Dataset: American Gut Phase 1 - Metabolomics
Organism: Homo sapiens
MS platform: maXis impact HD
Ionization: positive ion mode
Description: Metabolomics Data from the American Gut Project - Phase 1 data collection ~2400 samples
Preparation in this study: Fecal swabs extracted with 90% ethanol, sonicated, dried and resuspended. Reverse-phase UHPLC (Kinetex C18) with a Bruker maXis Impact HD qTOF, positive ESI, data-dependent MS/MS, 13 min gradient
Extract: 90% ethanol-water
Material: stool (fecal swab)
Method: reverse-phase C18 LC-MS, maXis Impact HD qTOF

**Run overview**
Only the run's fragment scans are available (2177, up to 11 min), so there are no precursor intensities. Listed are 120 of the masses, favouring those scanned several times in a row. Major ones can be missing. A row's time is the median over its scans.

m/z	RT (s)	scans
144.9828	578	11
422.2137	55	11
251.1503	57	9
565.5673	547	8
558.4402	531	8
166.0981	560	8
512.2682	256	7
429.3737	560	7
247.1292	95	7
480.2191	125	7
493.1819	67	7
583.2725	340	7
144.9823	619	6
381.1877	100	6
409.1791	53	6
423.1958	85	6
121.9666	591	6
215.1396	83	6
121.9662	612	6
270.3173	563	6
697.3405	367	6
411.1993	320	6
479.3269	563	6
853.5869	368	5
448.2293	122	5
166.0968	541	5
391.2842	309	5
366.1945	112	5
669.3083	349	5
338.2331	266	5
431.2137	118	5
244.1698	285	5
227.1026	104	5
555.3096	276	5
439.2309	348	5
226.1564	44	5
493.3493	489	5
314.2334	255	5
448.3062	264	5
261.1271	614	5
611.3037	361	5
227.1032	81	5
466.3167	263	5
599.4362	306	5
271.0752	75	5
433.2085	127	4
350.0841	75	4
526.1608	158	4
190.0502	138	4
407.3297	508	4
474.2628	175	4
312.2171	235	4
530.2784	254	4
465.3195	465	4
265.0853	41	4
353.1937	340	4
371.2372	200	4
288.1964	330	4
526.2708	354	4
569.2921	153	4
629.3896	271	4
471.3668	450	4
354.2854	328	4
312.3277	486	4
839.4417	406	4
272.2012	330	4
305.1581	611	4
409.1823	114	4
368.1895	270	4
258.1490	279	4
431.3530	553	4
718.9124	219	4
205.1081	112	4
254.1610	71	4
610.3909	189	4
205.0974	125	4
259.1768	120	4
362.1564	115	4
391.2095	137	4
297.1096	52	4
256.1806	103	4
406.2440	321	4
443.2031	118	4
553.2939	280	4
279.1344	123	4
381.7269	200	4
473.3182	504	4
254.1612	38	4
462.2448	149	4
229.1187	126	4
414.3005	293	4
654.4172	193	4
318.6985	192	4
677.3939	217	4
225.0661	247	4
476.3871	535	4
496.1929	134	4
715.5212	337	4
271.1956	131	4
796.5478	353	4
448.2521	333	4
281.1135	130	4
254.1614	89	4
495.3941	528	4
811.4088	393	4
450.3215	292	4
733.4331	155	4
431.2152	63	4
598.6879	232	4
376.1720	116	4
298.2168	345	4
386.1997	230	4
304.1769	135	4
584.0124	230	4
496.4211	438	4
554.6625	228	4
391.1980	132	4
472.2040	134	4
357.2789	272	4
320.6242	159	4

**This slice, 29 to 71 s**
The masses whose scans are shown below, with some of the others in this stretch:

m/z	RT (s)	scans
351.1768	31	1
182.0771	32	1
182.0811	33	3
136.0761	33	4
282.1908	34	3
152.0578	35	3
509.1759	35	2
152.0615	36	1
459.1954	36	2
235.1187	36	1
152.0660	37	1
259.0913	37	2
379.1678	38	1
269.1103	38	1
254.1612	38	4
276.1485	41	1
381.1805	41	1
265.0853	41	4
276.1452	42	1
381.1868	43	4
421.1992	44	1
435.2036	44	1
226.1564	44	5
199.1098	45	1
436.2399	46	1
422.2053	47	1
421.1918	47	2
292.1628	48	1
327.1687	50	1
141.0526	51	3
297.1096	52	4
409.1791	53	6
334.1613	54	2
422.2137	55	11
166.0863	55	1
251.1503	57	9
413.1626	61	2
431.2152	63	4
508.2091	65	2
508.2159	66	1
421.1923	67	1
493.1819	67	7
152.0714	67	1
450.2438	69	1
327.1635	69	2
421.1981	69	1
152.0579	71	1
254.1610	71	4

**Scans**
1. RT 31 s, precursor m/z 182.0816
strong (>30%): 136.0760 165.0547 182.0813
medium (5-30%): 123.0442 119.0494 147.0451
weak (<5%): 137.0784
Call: [M+H]+, C9H11NO3, NC(Cc1ccc(O)cc1)C(=O)O, Tyrosine [level 2].
Peaks:
- 119.0494 = C8H7O+
- 123.0442 = C7H7O2+
- 136.0760 = C8H10NO+
- 147.0451 = C9H7O2+
- 165.0547 = C9H9O3+
- 182.0813 = C9H12NO3+ precursor

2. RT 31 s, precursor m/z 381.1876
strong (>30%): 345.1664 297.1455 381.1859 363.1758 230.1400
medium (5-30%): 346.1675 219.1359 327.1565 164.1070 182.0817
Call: C15H29N2O9+; most likely C15H28N2O9 as [M+H]+. No structure assigned.
Peaks:
- 164.1070 = C10H14NO+
- 182.0817 = C9H12NO3+
- 230.1400 = C11H20NO4+
- 297.1455 = C14H21N2O5+
- 327.1565 = C15H23N2O6+
- 345.1664 = C15H25N2O7+
- 363.1758 = C15H27N2O8+
- 381.1859 = C15H29N2O9+ precursor

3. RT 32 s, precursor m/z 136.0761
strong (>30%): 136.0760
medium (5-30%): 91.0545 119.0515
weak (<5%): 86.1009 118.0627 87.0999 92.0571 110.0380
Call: Ion formula C8H10NO+; adduct and structure open. A better scan would help confirm this.

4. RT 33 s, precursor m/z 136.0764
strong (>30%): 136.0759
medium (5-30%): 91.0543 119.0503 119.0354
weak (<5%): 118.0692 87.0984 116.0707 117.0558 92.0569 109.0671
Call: Mass differences fit NH3 to 119.0503, HF to 116.0707, CH3NO to 91.0543. Fragments with one fitting formula: 116.0707 C5H10NO2+, 91.0543 C7H7+. Commonly read as 91.0543 (benzyl or tropylium), though other structures fit.

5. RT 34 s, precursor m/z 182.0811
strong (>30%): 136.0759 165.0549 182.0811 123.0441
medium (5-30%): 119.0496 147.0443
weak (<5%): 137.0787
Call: Neutral formula C9H11NO3 ([M+H]+); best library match Tyrosine, SMILES NC(Cc1ccc(O)cc1)C(=O)O.
Peaks:
- 119.0496 = C8H7O+
- 123.0441 = C7H7O2+
- 136.0759 = C8H10NO+
- 147.0443 = C9H7O2+
- 165.0549 = C9H9O3+
- 182.0811 = C9H12NO3+ precursor

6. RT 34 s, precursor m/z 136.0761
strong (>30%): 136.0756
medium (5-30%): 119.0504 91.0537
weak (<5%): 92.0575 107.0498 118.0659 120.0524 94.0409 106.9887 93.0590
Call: Ion formula C8H10NO+; adduct and structure open. A better scan would help confirm this.

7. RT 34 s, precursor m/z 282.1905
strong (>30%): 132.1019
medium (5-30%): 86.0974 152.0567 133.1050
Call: C12H28NO6+; most likely C12H27NO6 as [M+H]+. No structure assigned.
Structure candidates for C12H27NO6 [M+H]+, most likely first:
- 0.12 OCCOCCOCCOCCN(CCO)CCO
- 0.06 OCCOCCNCCOCCOCCOCCO
- 0.82 not listed
Peaks:
- 86.0974 = C5H12N+
- 132.1019 = C6H14NO2+

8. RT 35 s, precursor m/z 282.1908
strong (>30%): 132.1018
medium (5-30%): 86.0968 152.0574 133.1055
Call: C12H28NO6+; most likely C12H27NO6 as [M+H]+. No structure assigned.
Structure candidates for C12H27NO6 [M+H]+, most likely first:
- 0.12 OCCOCCOCCOCCN(CCO)CCO
- 0.06 OCCOCCNCCOCCOCCOCCO
- 0.82 not listed
Peaks:
- 86.0968 = C5H12N+
- 132.1018 = C6H14NO2+

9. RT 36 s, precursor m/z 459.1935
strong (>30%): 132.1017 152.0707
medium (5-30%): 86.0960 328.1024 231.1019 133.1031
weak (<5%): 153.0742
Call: Fragments with one fitting formula: 152.0707 C8H10NO2+, 132.1017 C6H14NO2+.

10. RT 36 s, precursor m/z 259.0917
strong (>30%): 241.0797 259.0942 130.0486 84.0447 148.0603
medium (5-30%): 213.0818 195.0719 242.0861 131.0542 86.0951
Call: The ion at 130.0486 would be the monomer if this is a proton-bound dimer. Mass differences fit C5H7NO3 to 130.0486. Fragments with one fitting formula: 84.0447 C4H6NO+. Commonly read as 84.0447 (glutamate or glutamine fragment), though other structures fit.

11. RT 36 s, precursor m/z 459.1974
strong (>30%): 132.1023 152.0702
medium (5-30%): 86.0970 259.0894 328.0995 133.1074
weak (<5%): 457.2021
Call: Fragments with one fitting formula: 132.1023 C6H14NO2+, 86.0970 C5H12N+. Commonly read as 86.0970 (leucine or isoleucine immonium), though other structures fit.

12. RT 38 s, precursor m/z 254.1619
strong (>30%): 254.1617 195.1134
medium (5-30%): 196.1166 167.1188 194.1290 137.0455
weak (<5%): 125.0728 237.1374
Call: Tentatively Verpacamide A, NC(N)=NCCCC1NC(=O)C2CCCN2C1=O or a related isomer (C11H19N5O2, [M+H]+).
Peaks:
- 137.0455 = C5H5N4O+
- 167.1188 = C9H15N2O+
- 194.1290 = C10H16N3O+
- 195.1134 = C10H15N2O2+
- 254.1617 = C11H20N5O2+ precursor

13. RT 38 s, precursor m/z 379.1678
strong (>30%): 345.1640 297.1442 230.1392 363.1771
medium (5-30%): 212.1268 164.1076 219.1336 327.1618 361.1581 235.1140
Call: Mass differences fit H2O to 361.1581. Fragments with one fitting formula: 164.1076 C10H14NO+.

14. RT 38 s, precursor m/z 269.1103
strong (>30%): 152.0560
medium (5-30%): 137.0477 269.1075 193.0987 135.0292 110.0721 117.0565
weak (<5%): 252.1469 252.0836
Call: Tentative composition C10H18N2NaO5+. Another ion of the same compound would help confirm this.
Peaks:
- 135.0292 = C4H7O5+
- 137.0477 = C7H7NO2+•
- 152.0560 = C4H10NO5+

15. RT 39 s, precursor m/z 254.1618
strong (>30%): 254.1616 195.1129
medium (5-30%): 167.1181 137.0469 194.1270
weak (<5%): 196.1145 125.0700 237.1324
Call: Tentatively Verpacamide A, NC(N)=NCCCC1NC(=O)C2CCCN2C1=O or a related isomer (C11H19N5O2, [M+H]+).
Peaks:
- 137.0469 = C5H5N4O+
- 167.1181 = C9H15N2O+
- 195.1129 = C10H15N2O2+
- 254.1616 = C11H20N5O2+ precursor

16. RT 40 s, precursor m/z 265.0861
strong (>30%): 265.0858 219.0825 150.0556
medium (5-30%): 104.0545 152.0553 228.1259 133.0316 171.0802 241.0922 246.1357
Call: Tentative composition C9H17N2O5S+. A better scan would help confirm this.

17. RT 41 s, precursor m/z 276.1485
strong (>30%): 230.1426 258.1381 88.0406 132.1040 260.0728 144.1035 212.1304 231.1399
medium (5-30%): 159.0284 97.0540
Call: Mass differences fit H2O to 258.1381, CH2O2 to 230.1426.

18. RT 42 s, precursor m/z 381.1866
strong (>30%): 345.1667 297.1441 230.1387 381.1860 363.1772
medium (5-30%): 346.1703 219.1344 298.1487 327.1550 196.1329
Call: C15H29N2O9+; most likely C15H28N2O9 as [M+H]+. No structure assigned.
Peaks:
- 196.1329 = C11H18NO2+
- 219.1344 = C9H19N2O4+
- 230.1387 = C11H20NO4+
- 297.1441 = C14H21N2O5+
- 327.1550 = C15H23N2O6+
- 345.1667 = C15H25N2O7+
- 363.1772 = C15H27N2O8+
- 381.1860 = C15H29N2O9+ precursor

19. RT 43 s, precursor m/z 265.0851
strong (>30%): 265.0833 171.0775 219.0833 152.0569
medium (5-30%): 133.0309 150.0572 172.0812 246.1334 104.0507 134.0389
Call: Unassigned.

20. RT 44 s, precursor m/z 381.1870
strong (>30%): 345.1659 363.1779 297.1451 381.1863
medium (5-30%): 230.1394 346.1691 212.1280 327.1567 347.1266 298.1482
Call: C15H29N2O9+; most likely C15H28N2O9 as [M+H]+. No structure assigned. Class: Carboxylic acids and derivatives.
Peaks:
- 212.1280 = C11H18NO3+
- 230.1394 = C11H20NO4+
- 297.1451 = C14H21N2O5+
- 327.1567 = C15H23N2O6+
- 345.1659 = C15H25N2O7+
- 363.1779 = C15H27N2O8+
- 381.1863 = C15H29N2O9+ precursor

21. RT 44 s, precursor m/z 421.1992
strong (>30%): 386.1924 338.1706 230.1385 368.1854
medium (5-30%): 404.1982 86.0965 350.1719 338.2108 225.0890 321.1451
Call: Fragments with one fitting formula: 86.0965 C5H12N+. Commonly read as 86.0965 (leucine or isoleucine immonium), though other structures fit.

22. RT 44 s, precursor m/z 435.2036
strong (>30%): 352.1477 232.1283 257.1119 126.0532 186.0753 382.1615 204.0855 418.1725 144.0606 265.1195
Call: No confident match or formula.

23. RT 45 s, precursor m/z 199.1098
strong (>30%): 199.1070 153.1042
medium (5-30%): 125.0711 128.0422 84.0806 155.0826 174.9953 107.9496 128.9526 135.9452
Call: Mass differences fit CH2O2 to 153.1042. Fragments with one fitting formula: 125.0711 C6H9N2O+.

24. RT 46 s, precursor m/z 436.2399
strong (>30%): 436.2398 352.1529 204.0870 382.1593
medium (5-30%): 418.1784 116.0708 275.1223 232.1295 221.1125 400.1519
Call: Fragments with one fitting formula: 116.0708 C5H10NO2+.

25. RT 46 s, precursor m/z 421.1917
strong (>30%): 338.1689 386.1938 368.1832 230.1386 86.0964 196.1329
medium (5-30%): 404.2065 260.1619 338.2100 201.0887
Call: Fragments with one fitting formula: 86.0964 C5H12N+. Commonly read as 86.0964 (leucine or isoleucine immonium), though other structures fit.

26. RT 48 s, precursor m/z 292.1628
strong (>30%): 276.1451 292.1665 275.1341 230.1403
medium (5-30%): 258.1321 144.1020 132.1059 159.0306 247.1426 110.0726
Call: Mass differences fit CH3NO to 247.1426. Fragments with one fitting formula: 144.1020 C7H14NO2+.

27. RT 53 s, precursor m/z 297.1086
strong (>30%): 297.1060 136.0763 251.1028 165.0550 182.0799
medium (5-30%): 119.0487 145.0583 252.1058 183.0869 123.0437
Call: Mass differences fit CH2O2 to 251.1028. Tentative formulas, best first: C13H17N2O6+ 0.66. The first would be C13H16N2O6 as [M+H]+. If C13H17N2O6+: fragment formulas: 251.1028 C12H15N2O4+, 165.0550 C9H9O3+, 136.0763 C8H10NO+, 123.0437 C7H7O2+, 119.0487 C8H7O+.

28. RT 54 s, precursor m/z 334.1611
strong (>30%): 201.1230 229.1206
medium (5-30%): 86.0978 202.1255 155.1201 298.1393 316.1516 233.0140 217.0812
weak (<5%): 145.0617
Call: C13H24N3O7+; most likely C13H23N3O7 as [M+H]+. No structure assigned.
Structure candidates for C13H23N3O7 [M+H]+, most likely first:
- 0.14 Asp-Leu-Ser, CC(C)CC(NC(=O)C(N)CC(=O)O)C(=O)NC(CO)C(=O)O
- 0.14 Asp-Ile-Ser, CCC(C)C(NC(=O)C(N)CC(=O)O)C(=O)NC(CO)C(=O)O
- 0.09 Ser-Ile-Asp, CCC(C)C(NC(=O)C(N)CO)C(=O)NC(CC(=O)O)C(=O)O
- 0.08 Ile-Asp-Ser, CCC(C)C(N)C(=O)NC(CC(=O)O)C(=O)NC(CO)C(=O)O
- 0.55 not listed
Peaks:
- 145.0617 = C5H9N2O3+
- 201.1230 = C9H17N2O3+
- 316.1516 = C13H22N3O6+

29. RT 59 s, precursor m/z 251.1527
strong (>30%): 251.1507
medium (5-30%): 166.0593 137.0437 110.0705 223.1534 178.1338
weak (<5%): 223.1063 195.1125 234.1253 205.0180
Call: Mass differences fit NH3 to 234.1253.

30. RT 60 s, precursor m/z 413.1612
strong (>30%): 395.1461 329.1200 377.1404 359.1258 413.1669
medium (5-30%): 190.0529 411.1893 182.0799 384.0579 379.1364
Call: Mass differences fit 2 H2O to 377.1404.

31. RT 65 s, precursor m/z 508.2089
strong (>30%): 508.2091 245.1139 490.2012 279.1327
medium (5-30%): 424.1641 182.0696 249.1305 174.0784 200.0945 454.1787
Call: Mass differences fit 3 H2O to 454.1787.

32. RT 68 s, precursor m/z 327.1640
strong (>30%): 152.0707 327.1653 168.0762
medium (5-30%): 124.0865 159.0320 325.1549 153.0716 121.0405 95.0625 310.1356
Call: Tentative formulas, best first: C12H24N4NaO5+ 0.13.

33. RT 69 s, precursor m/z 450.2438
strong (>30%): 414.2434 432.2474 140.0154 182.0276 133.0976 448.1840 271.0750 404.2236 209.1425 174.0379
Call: Not annotated.

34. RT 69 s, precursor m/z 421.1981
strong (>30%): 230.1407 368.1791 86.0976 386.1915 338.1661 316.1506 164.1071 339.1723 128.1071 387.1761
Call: Fragments with one fitting formula: 164.1071 C10H14NO+, 128.1071 C7H14NO+.

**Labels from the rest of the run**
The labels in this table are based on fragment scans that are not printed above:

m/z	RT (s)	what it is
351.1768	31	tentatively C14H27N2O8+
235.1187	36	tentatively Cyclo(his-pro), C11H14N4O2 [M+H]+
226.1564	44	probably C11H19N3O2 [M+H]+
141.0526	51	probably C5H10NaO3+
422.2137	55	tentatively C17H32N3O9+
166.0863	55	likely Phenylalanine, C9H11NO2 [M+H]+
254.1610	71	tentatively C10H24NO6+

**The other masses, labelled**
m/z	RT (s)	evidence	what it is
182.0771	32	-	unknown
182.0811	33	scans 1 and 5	putatively Tyrosine, C9H11NO3 [M+H]+
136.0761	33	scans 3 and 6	probably C8H10NO+
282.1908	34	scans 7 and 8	probably C12H27NO6 [M+H]+
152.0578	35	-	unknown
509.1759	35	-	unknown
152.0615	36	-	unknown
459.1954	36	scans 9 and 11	unknown
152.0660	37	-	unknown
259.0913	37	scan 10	unknown
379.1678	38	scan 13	unknown
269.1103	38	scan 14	tentatively C10H18N2NaO5+
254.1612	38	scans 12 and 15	tentatively Verpacamide A or an isomer, C11H19N5O2 [M+H]+
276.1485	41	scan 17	unknown
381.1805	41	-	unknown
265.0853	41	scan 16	tentatively C9H17N2O5S+
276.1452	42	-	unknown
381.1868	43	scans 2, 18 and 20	probably C15H28N2O9 [M+H]+
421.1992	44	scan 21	unknown
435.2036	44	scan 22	unknown
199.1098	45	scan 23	unknown
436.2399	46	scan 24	unknown
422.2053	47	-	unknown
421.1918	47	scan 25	unknown
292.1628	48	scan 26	unknown
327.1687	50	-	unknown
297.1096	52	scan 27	unknown
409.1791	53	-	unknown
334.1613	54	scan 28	probably C13H23N3O7 [M+H]+
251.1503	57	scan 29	unknown
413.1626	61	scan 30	unknown
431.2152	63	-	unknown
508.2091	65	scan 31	unknown
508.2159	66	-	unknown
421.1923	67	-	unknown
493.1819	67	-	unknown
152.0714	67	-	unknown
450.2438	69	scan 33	unknown
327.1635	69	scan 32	unknown
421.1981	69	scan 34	unknown
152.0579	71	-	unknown